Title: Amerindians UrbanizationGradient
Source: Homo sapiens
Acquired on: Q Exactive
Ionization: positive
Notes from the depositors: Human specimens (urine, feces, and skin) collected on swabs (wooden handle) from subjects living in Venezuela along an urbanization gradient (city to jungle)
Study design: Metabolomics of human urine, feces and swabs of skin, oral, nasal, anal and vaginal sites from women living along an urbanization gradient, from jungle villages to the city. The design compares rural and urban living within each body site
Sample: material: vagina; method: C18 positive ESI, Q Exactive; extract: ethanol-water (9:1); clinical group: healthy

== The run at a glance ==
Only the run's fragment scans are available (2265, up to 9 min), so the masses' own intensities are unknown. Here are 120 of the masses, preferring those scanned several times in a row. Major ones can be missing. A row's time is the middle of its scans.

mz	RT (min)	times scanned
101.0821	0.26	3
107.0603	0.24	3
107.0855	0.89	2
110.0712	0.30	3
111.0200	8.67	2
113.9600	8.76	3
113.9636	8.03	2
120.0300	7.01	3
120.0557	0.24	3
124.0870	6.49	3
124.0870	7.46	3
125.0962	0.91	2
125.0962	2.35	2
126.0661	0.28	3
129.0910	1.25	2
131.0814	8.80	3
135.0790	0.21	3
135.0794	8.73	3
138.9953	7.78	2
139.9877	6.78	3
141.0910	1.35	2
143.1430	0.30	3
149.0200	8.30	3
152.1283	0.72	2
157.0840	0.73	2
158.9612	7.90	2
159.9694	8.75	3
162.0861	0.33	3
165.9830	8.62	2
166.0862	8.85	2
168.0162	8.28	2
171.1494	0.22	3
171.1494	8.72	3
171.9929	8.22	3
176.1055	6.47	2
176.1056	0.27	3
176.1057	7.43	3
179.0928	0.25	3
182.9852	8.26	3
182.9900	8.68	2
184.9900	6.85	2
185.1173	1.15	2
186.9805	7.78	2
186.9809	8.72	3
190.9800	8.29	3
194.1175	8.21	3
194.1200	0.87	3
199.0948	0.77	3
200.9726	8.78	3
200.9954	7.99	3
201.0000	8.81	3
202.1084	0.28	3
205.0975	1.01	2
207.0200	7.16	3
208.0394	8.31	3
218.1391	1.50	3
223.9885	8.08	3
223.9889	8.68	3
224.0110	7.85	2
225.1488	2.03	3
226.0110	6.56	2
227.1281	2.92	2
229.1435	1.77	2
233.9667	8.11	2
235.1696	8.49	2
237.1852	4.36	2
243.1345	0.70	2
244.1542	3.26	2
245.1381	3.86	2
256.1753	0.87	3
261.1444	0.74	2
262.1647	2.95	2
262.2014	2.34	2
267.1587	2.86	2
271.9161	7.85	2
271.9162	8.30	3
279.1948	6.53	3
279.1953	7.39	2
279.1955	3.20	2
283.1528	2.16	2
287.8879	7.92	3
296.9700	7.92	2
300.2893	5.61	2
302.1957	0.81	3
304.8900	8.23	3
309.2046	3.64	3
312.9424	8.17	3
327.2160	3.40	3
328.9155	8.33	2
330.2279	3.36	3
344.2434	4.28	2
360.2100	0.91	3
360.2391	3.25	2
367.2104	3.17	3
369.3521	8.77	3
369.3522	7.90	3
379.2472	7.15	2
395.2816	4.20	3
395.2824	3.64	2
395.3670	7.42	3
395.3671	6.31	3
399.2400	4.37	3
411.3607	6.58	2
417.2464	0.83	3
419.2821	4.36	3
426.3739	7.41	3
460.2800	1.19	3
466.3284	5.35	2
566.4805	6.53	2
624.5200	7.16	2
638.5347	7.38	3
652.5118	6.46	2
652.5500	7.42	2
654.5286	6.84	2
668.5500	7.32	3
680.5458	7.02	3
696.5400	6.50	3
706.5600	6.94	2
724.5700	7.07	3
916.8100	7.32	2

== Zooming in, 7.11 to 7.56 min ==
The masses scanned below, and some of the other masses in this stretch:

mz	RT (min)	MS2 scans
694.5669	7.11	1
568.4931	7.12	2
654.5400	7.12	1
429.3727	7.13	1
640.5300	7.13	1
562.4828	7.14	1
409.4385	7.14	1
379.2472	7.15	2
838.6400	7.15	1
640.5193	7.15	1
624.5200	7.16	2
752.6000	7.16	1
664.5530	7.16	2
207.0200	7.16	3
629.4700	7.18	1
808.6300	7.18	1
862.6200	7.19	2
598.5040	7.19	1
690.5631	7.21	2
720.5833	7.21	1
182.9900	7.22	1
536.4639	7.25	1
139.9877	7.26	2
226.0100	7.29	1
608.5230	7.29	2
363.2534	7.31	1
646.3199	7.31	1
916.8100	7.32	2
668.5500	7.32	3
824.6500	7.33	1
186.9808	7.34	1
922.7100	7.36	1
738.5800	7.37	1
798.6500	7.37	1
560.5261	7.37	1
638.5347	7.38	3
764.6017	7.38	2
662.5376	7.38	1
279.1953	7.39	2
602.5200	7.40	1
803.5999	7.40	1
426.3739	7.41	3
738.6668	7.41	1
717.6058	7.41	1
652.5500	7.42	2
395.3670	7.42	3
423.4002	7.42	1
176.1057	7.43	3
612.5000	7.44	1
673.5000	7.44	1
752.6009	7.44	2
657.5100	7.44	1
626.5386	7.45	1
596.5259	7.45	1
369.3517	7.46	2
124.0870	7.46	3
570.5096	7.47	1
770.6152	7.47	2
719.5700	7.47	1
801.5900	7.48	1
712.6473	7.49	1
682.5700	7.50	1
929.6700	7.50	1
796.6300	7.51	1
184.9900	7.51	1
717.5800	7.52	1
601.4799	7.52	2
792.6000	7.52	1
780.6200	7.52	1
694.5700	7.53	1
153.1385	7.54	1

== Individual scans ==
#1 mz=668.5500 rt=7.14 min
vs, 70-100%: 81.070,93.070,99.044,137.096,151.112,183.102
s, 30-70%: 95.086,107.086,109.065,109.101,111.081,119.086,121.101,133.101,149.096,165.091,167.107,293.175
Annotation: Fragments with one fitting formula: 151.112 C10H15O+, 137.096 C9H13O+, 119.086 C9H11+, 111.081 C7H11O+, 109.101 C8H13+, 109.065 C7H9O+, 107.086 C8H11+, 99.044 C5H7O2+, 95.086 C7H11+, 93.070 C7H9+, 81.070 C6H9+. No formula scored well. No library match.

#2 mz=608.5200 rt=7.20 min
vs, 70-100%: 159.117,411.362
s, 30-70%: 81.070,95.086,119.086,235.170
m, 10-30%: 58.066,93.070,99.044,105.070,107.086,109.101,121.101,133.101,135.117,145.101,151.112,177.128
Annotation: Fragments with one fitting formula: 159.117 C12H15+, 145.101 C11H13+, 135.117 C10H15+, 119.086 C9H11+, 109.101 C8H13+, 107.086 C8H11+, 105.070 C8H9+, 95.086 C7H11+, 93.070 C7H9+, 81.070 C6H9+, 58.066 C3H8N+. No formula scored well. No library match.

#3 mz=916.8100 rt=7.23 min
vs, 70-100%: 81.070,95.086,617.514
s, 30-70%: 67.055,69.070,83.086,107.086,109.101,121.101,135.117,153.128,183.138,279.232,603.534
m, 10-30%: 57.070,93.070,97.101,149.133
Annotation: Fragments with one fitting formula: 153.128 C10H17O+, 149.133 C11H17+, 135.117 C10H15+, 109.101 C8H13+, 107.086 C8H11+, 97.101 C7H13+, 95.086 C7H11+, 93.070 C7H9+, 83.086 C6H11+, 81.070 C6H9+, 69.070 C5H9+, 67.055 C5H7+, 57.070 C4H9+. No formula scored well. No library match.

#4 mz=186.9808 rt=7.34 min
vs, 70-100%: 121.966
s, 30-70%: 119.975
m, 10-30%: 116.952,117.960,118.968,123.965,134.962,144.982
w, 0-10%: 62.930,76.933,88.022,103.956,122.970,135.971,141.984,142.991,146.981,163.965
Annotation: Reads as inorganic or metal-containing ion. (p = 0.80)

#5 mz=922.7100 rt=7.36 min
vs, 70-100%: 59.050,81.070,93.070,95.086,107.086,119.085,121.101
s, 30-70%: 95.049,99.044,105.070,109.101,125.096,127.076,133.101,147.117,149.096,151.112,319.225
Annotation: Fragments with one fitting formula: 151.112 C10H15O+, 149.096 C10H13O+, 147.117 C11H15+, 127.076 C7H11O2+, 119.085 C9H11+, 109.101 C8H13+, 107.086 C8H11+, 105.070 C8H9+, 99.044 C5H7O2+, 95.086 C7H11+, 95.049 C6H7O+, 93.070 C7H9+, 81.070 C6H9+, 59.050 C3H7O+. No formula scored well. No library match.

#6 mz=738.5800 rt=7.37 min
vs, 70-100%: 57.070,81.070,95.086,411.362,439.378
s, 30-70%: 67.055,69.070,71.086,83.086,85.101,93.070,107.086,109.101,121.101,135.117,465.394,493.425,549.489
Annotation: Candidate ion formulas, none certain: C43H81NO6P+ 0.68. If C43H81NO6P+: fragments: 411.362 C29H47O+, 135.117 C10H15+, 109.101 C8H13+, 107.086 C8H11+, 95.086 C7H11+, 93.070 C7H9+, 85.101 C6H13+, 83.086 C6H11+, 81.070 C6H9+, 71.086 C5H11+, 69.070 C5H9+, 67.055 C5H7+, 57.070 C4H9+. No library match.

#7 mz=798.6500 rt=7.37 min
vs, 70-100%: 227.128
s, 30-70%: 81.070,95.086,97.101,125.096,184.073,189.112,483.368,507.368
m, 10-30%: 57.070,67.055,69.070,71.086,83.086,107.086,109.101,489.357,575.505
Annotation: Fragments with one fitting formula: 109.101 C8H13+, 107.086 C8H11+, 97.101 C7H13+, 95.086 C7H11+, 83.086 C6H11+, 81.070 C6H9+, 71.086 C5H11+, 69.070 C5H9+, 67.055 C5H7+, 57.070 C4H9+. No formula scored well. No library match.

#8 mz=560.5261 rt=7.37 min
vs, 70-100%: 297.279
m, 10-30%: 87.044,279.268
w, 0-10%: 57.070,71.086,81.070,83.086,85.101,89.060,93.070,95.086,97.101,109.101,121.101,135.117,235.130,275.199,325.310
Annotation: Candidate ion formulas, none certain: C33H70NO5+ 0.54. Top candidate: [M+NH4]+ of C33H66O5. If C33H70NO5+: fragment formulas: 297.279 C19H37O2+, 279.268 C19H35O+, 135.117 C10H15+, 109.101 C8H13+, 97.101 C7H13+, 95.086 C7H11+, 87.044 C4H7O2+, 85.101 C6H13+, 83.086 C6H11+, 81.070 C6H9+, 71.086 C5H11+, 57.070 C4H9+. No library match.

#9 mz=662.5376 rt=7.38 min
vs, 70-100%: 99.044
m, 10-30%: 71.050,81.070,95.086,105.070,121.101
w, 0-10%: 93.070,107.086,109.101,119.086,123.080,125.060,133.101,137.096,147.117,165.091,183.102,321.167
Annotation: Candidate ion formulas, none certain: C40H72NO6+ 0.50. If C40H72NO6+: peaks explained: 183.102 C10H15O3+, 165.091 C10H13O2+, 147.117 C11H15+, 137.096 C9H13O+, 125.060 C7H9O2+, 119.086 C9H11+, 109.101 C8H13+, 107.086 C8H11+, 105.070 C8H9+, 99.044 C5H7O2+, 95.086 C7H11+, 93.070 C7H9+, 81.070 C6H9+, 71.050 C4H7O+. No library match.

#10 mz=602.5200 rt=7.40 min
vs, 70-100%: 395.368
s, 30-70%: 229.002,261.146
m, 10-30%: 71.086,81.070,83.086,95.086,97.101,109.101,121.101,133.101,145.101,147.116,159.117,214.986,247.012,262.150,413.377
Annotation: Fragments with one fitting formula: 159.117 C12H15+, 147.116 C11H15+, 145.101 C11H13+, 109.101 C8H13+, 97.101 C7H13+, 95.086 C7H11+, 83.086 C6H11+, 81.070 C6H9+, 71.086 C5H11+. No formula scored well. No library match.

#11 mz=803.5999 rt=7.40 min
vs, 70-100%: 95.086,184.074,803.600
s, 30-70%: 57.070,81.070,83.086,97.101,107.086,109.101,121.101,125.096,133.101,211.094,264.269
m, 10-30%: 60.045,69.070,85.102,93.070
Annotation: Fragments with one fitting formula: 109.101 C8H13+, 107.086 C8H11+, 97.101 C7H13+, 95.086 C7H11+, 93.070 C7H9+, 85.102 C6H13+, 83.086 C6H11+, 81.070 C6H9+, 69.070 C5H9+, 60.045 C2H6NO+, 57.070 C4H9+. No formula scored well. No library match.

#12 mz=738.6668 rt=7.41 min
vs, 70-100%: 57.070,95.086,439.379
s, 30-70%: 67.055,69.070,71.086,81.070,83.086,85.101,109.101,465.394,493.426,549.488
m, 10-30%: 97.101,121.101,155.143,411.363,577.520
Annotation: Fragments with one fitting formula: 109.101 C8H13+, 97.101 C7H13+, 95.086 C7H11+, 85.101 C6H13+, 83.086 C6H11+, 81.070 C6H9+, 71.086 C5H11+, 69.070 C5H9+, 67.055 C5H7+, 57.070 C4H9+. No formula scored well. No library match.

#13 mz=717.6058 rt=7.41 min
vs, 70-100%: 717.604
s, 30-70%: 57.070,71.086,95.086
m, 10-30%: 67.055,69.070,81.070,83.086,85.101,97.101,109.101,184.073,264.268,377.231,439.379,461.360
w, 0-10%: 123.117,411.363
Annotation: Fragments with one fitting formula: 123.117 C9H15+, 109.101 C8H13+, 97.101 C7H13+, 95.086 C7H11+, 85.101 C6H13+, 83.086 C6H11+, 81.070 C6H9+, 71.086 C5H11+, 69.070 C5H9+, 67.055 C5H7+, 57.070 C4H9+. No formula scored well. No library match.

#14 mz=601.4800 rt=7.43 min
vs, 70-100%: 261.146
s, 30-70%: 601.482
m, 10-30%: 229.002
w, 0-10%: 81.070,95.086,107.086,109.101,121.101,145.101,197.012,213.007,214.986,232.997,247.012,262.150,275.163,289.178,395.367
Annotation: Fragments with one fitting formula: 95.086 C7H11+, 81.070 C6H9+. No formula scored well. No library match.

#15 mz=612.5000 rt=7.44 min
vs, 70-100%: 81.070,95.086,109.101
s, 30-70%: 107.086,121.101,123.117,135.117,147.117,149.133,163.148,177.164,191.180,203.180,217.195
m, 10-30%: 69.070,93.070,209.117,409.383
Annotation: Candidate ion formulas, none certain: C39H66NO4+ 0.77. Top candidate: [M+NH4]+ of C39H62O4. If C39H66NO4+: peaks explained: 409.383 C30H49+, 217.195 C16H25+, 209.117 C12H17O3+, 203.180 C15H23+, 191.180 C14H23+, 177.164 C13H21+, 163.148 C12H19+, 149.133 C11H17+, 147.117 C11H15+, 135.117 C10H15+, 123.117 C9H15+, 109.101 C8H13+, 107.086 C8H11+, 95.086 C7H11+, 93.070 C7H9+, 81.070 C6H9+, 69.070 C5H9+. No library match.

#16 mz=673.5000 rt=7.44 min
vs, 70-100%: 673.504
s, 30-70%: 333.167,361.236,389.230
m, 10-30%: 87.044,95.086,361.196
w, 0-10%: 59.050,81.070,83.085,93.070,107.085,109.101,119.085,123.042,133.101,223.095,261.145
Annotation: Fragments with one fitting formula: 119.085 C9H11+, 109.101 C8H13+, 107.085 C8H11+, 95.086 C7H11+, 93.070 C7H9+, 87.044 C4H7O2+, 83.085 C6H11+, 81.070 C6H9+, 59.050 C3H7O+. Candidate ion formulas, none certain: C39H70NaO7+ 0.13. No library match.

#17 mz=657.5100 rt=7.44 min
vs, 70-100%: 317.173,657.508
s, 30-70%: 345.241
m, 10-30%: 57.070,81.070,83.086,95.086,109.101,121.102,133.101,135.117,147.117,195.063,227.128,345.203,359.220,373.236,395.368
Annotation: Fragments with one fitting formula: 147.117 C11H15+, 135.117 C10H15+, 109.101 C8H13+, 95.086 C7H11+, 83.086 C6H11+, 81.070 C6H9+, 57.070 C4H9+. No formula scored well. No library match.

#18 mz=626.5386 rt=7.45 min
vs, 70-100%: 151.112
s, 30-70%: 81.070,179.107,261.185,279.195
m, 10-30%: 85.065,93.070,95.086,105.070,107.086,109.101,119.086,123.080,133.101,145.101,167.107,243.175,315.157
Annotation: Likely formula C37H68O6 ([M+NH4]+, ion C37H72NO6+). This scan alone may not settle the call. (p = 0.79).
Annotated peaks: m/z 279.195 C17H27O3+ | m/z 261.185 C17H25O2+ | m/z 243.175 C17H23O+ | m/z 179.107 C11H15O2+ | m/z 167.107 C10H15O2+ | m/z 151.112 C10H15O+ | m/z 145.101 C11H13+ | m/z 119.086 C9H11+ | m/z 109.101 C8H13+ | m/z 107.086 C8H11+ | m/z 105.070 C8H9+ | m/z 95.086 C7H11+ | m/z 93.070 C7H9+ | m/z 85.065 C5H9O+ | m/z 81.070 C6H9+

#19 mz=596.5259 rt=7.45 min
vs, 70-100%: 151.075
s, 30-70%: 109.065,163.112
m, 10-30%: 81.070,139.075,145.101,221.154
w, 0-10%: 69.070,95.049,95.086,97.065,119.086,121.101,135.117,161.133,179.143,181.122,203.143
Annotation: Ion formula probably C36H70NO5+. This scan alone may not settle the call. (p = 0.81).
Annotated peaks: m/z 221.154 C14H21O2+ | m/z 203.143 C14H19O+ | m/z 181.122 C11H17O2+ | m/z 179.143 C12H19O+ | m/z 163.112 C11H15O+ | m/z 161.133 C12H17+ | m/z 151.075 C9H11O2+ | m/z 145.101 C11H13+ | m/z 139.075 C8H11O2+ | m/z 135.117 C10H15+ | m/z 119.086 C9H11+ | m/z 109.065 C7H9O+ | m/z 97.065 C6H9O+ | m/z 95.086 C7H11+ | m/z 95.049 C6H7O+ | m/z 81.070 C6H9+ | m/z 69.070 C5H9+

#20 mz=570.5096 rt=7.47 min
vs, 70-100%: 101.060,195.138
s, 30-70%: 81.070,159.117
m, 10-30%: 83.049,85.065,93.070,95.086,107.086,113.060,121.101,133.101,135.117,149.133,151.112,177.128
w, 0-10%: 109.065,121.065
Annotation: Ion formula probably C34H68NO5+. This scan alone may not settle the call. (p = 0.88).
Annotated peaks: m/z 195.138 C12H19O2+ | m/z 177.128 C12H17O+ | m/z 159.117 C12H15+ | m/z 151.112 C10H15O+ | m/z 149.133 C11H17+ | m/z 135.117 C10H15+ | m/z 121.065 C8H9O+ | m/z 113.060 C6H9O2+ | m/z 109.065 C7H9O+ | m/z 107.086 C8H11+ | m/z 101.060 C5H9O2+ | m/z 95.086 C7H11+ | m/z 93.070 C7H9+ | m/z 85.065 C5H9O+ | m/z 83.049 C5H7O+ | m/z 81.070 C6H9+

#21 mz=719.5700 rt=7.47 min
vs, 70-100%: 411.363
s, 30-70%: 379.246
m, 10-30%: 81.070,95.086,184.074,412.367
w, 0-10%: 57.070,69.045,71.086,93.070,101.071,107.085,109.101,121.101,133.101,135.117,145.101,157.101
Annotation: Likely formula C39H79N2O7P ([M+H]+, ion C39H80N2O7P+). This scan alone may not settle the call. (p = 0.80).
Annotated peaks: m/z 184.074 C5H15NO4P+ | m/z 157.101 C12H13+ | m/z 145.101 C11H13+ | m/z 135.117 C10H15+ | m/z 109.101 C8H13+ | m/z 107.085 C8H11+ | m/z 101.071 C4H9N2O+ | m/z 95.086 C7H11+ | m/z 93.070 C7H9+ | m/z 81.070 C6H9+ | m/z 71.086 C5H11+ | m/z 69.045 C3H5N2+ | m/z 57.070 C4H9+

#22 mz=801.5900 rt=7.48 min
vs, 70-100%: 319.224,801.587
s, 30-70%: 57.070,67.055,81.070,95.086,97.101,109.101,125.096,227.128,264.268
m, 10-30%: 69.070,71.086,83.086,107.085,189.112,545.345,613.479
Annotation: Ion formula probably C46H82NaO9+.
Annotated peaks: m/z 801.587 C46H82NaO9+ (precursor) | m/z 613.479 C37H66NaO5+ | m/z 545.345 C30H50NaO7+ | m/z 319.224 C18H32NaO3+ | m/z 227.128 C12H19O4+ | m/z 189.112 C9H17O4+ | m/z 109.101 C8H13+ | m/z 107.085 C8H11+ | m/z 97.101 C7H13+ | m/z 95.086 C7H11+ | m/z 83.086 C6H11+ | m/z 81.070 C6H9+ | m/z 71.086 C5H11+ | m/z 69.070 C5H9+ | m/z 67.055 C5H7+ | m/z 57.070 C4H9+

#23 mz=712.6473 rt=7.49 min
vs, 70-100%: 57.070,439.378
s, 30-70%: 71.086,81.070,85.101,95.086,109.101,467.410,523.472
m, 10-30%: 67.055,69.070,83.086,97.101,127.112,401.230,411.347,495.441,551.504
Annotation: Lipid: TG 40:0 (C43H82O6, [M+NH4]+).
Annotated peaks: m/z 551.504 C35H67O4+ | m/z 523.472 C33H63O4+ | m/z 495.441 C31H59O4+ | m/z 467.410 C29H55O4+ | m/z 439.378 C27H51O4+ | m/z 411.347 C25H47O4+ | m/z 127.112 C8H15O+ | m/z 109.101 C8H13+ | m/z 97.101 C7H13+ | m/z 95.086 C7H11+ | m/z 85.101 C6H13+ | m/z 83.086 C6H11+ | m/z 81.070 C6H9+ | m/z 71.086 C5H11+ | m/z 69.070 C5H9+ | m/z 67.055 C5H7+ | m/z 57.070 C4H9+

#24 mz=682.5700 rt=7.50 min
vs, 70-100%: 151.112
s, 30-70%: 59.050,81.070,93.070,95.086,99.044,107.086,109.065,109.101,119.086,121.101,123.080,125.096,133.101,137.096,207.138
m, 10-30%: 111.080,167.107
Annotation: Fragments with one fitting formula: 151.112 C10H15O+, 137.096 C9H13O+, 119.086 C9H11+, 109.101 C8H13+, 109.065 C7H9O+, 107.086 C8H11+, 95.086 C7H11+, 93.070 C7H9+, 81.070 C6H9+, 59.050 C3H7O+. Candidate ion formulas, none certain: C44H77NO2P+ 0.08. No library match.

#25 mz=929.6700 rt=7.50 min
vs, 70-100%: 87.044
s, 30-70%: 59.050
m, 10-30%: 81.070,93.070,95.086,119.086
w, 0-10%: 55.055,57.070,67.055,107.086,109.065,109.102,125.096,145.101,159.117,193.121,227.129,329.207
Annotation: Fragments with one fitting formula: 159.117 C12H15+, 145.101 C11H13+, 119.086 C9H11+, 109.102 C8H13+, 107.086 C8H11+, 95.086 C7H11+, 93.070 C7H9+, 87.044 C4H7O2+, 81.070 C6H9+, 67.055 C5H7+, 59.050 C3H7O+, 57.070 C4H9+, 55.055 C4H7+. No formula scored well. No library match.

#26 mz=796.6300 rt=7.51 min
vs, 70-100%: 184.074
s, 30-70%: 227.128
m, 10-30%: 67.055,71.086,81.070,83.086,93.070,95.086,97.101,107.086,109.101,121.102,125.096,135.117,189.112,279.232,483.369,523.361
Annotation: Fragments with one fitting formula: 135.117 C10H15+, 109.101 C8H13+, 107.086 C8H11+, 97.101 C7H13+, 95.086 C7H11+, 93.070 C7H9+, 83.086 C6H11+, 81.070 C6H9+, 71.086 C5H11+, 67.055 C5H7+. No formula scored well. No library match.

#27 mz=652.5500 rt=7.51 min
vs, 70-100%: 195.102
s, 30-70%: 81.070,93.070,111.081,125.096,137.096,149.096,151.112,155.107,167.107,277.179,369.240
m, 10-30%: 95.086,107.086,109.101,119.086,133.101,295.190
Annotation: Ion formula probably C37H75NNaO6+. Another ion of the same compound would help confirm this. (p = 0.74).
Annotated peaks: m/z 295.190 C17H27O4+ | m/z 277.179 C17H25O3+ | m/z 195.102 C11H15O3+ | m/z 167.107 C10H15O2+ | m/z 155.107 C9H15O2+ | m/z 151.112 C10H15O+ | m/z 149.096 C10H13O+ | m/z 137.096 C9H13O+ | m/z 119.086 C9H11+ | m/z 111.081 C7H11O+ | m/z 109.101 C8H13+ | m/z 107.086 C8H11+ | m/z 95.086 C7H11+ | m/z 93.070 C7H9+ | m/z 81.070 C6H9+

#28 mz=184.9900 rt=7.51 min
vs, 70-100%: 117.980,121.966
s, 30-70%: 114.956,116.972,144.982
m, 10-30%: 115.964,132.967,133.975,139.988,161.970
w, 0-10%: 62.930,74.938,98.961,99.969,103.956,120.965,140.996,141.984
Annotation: Reads as inorganic or metal-containing ion. (p = 0.80)

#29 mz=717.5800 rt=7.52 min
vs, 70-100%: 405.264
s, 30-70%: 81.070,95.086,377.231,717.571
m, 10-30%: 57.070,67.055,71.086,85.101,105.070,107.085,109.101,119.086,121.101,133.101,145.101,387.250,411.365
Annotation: Fragments with one fitting formula: 145.101 C11H13+, 119.086 C9H11+, 109.101 C8H13+, 107.085 C8H11+, 105.070 C8H9+, 95.086 C7H11+, 85.101 C6H13+, 81.070 C6H9+, 71.086 C5H11+, 67.055 C5H7+, 57.070 C4H9+. Candidate ion formulas, none certain: C43H77N2O6+ 0.10. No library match.

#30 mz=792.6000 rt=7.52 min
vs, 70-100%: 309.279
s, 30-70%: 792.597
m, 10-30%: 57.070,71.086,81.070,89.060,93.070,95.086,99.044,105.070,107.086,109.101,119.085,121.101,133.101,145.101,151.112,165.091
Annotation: Tentatively the lipid HexCer 38:2;O3 (C44H83NO9, [M+Na]+). Another ion of the same compound would help confirm this. (p = 0.57).
Annotated peaks: m/z 792.597 C44H83NNaO9+ (precursor) | m/z 309.279 C20H37O2+ | m/z 165.091 C10H13O2+ | m/z 151.112 C10H15O+ | m/z 145.101 C11H13+ | m/z 119.085 C9H11+ | m/z 109.101 C8H13+ | m/z 107.086 C8H11+ | m/z 105.070 C8H9+ | m/z 99.044 C5H7O2+ | m/z 95.086 C7H11+ | m/z 93.070 C7H9+ | m/z 81.070 C6H9+ | m/z 71.086 C5H11+ | m/z 57.070 C4H9+

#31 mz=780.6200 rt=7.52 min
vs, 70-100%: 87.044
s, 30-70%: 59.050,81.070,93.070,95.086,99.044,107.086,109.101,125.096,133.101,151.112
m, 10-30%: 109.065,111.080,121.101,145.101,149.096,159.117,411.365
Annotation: Fragments with one fitting formula: 159.117 C12H15+, 151.112 C10H15O+, 145.101 C11H13+, 109.101 C8H13+, 109.065 C7H9O+, 107.086 C8H11+, 95.086 C7H11+, 93.070 C7H9+, 87.044 C4H7O2+, 81.070 C6H9+, 59.050 C3H7O+. No formula scored well. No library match.

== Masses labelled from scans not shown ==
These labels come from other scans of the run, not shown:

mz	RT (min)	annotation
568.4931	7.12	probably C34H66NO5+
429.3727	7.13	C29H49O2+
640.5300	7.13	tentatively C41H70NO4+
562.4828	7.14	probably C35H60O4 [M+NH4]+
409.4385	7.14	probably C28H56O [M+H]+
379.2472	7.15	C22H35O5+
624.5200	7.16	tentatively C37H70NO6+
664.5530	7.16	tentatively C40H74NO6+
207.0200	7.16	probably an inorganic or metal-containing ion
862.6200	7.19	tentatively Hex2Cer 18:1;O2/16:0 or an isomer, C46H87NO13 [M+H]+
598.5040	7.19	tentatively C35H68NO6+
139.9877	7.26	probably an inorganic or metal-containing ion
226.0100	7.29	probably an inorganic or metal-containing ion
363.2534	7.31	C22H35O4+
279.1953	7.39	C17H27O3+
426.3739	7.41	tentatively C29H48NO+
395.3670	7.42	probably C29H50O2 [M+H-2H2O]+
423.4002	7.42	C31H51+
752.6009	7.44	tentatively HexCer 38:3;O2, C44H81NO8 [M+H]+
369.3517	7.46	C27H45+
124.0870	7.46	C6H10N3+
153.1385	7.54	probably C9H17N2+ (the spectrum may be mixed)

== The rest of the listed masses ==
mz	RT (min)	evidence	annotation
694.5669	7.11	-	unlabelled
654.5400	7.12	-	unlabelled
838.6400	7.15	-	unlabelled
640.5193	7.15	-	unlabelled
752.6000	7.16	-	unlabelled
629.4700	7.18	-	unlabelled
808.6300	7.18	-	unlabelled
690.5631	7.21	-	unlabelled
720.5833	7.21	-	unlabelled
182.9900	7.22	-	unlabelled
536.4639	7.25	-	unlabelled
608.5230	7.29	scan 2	unlabelled
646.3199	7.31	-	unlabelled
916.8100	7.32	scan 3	unlabelled
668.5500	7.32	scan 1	unlabelled
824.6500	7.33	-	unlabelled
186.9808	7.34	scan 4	probably an inorganic or metal-containing ion
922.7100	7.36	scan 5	unlabelled
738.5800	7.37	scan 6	unlabelled
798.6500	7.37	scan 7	unlabelled
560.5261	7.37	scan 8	unlabelled
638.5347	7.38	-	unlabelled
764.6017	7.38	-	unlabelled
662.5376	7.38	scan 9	unlabelled
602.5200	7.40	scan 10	unlabelled
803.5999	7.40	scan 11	unlabelled
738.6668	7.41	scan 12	unlabelled
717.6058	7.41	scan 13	unlabelled
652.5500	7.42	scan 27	tentatively C37H75NNaO6+
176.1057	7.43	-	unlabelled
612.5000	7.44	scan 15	unlabelled
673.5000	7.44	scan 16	unlabelled
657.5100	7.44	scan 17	unlabelled
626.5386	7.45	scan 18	probably C37H68O6 [M+NH4]+
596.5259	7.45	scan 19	tentatively C36H70NO5+
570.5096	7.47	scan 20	tentatively C34H68NO5+
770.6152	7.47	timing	probably [M+H]+ of the molecule that gives 792.6000 (tentatively HexCer 38:2;O3)
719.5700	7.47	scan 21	probably C39H79N2O7P [M+H]+
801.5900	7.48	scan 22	tentatively C46H82NaO9+
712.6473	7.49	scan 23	TG 40:0, C43H82O6 [M+NH4]+
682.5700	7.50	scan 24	unlabelled
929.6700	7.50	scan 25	unlabelled
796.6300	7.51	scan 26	unlabelled
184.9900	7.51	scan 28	probably an inorganic or metal-containing ion
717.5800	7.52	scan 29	unlabelled
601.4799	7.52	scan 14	unlabelled
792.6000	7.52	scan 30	tentatively HexCer 38:2;O3, C44H83NO9 [M+Na]+
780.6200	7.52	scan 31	unlabelled
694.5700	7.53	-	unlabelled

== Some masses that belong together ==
- At 7.52 min, 2 masses probably come from one molecule, tentatively HexCer 38:2;O3 (C44H83NO9): 792.6000 [M+Na]+ and 770.6152 [M+H]+.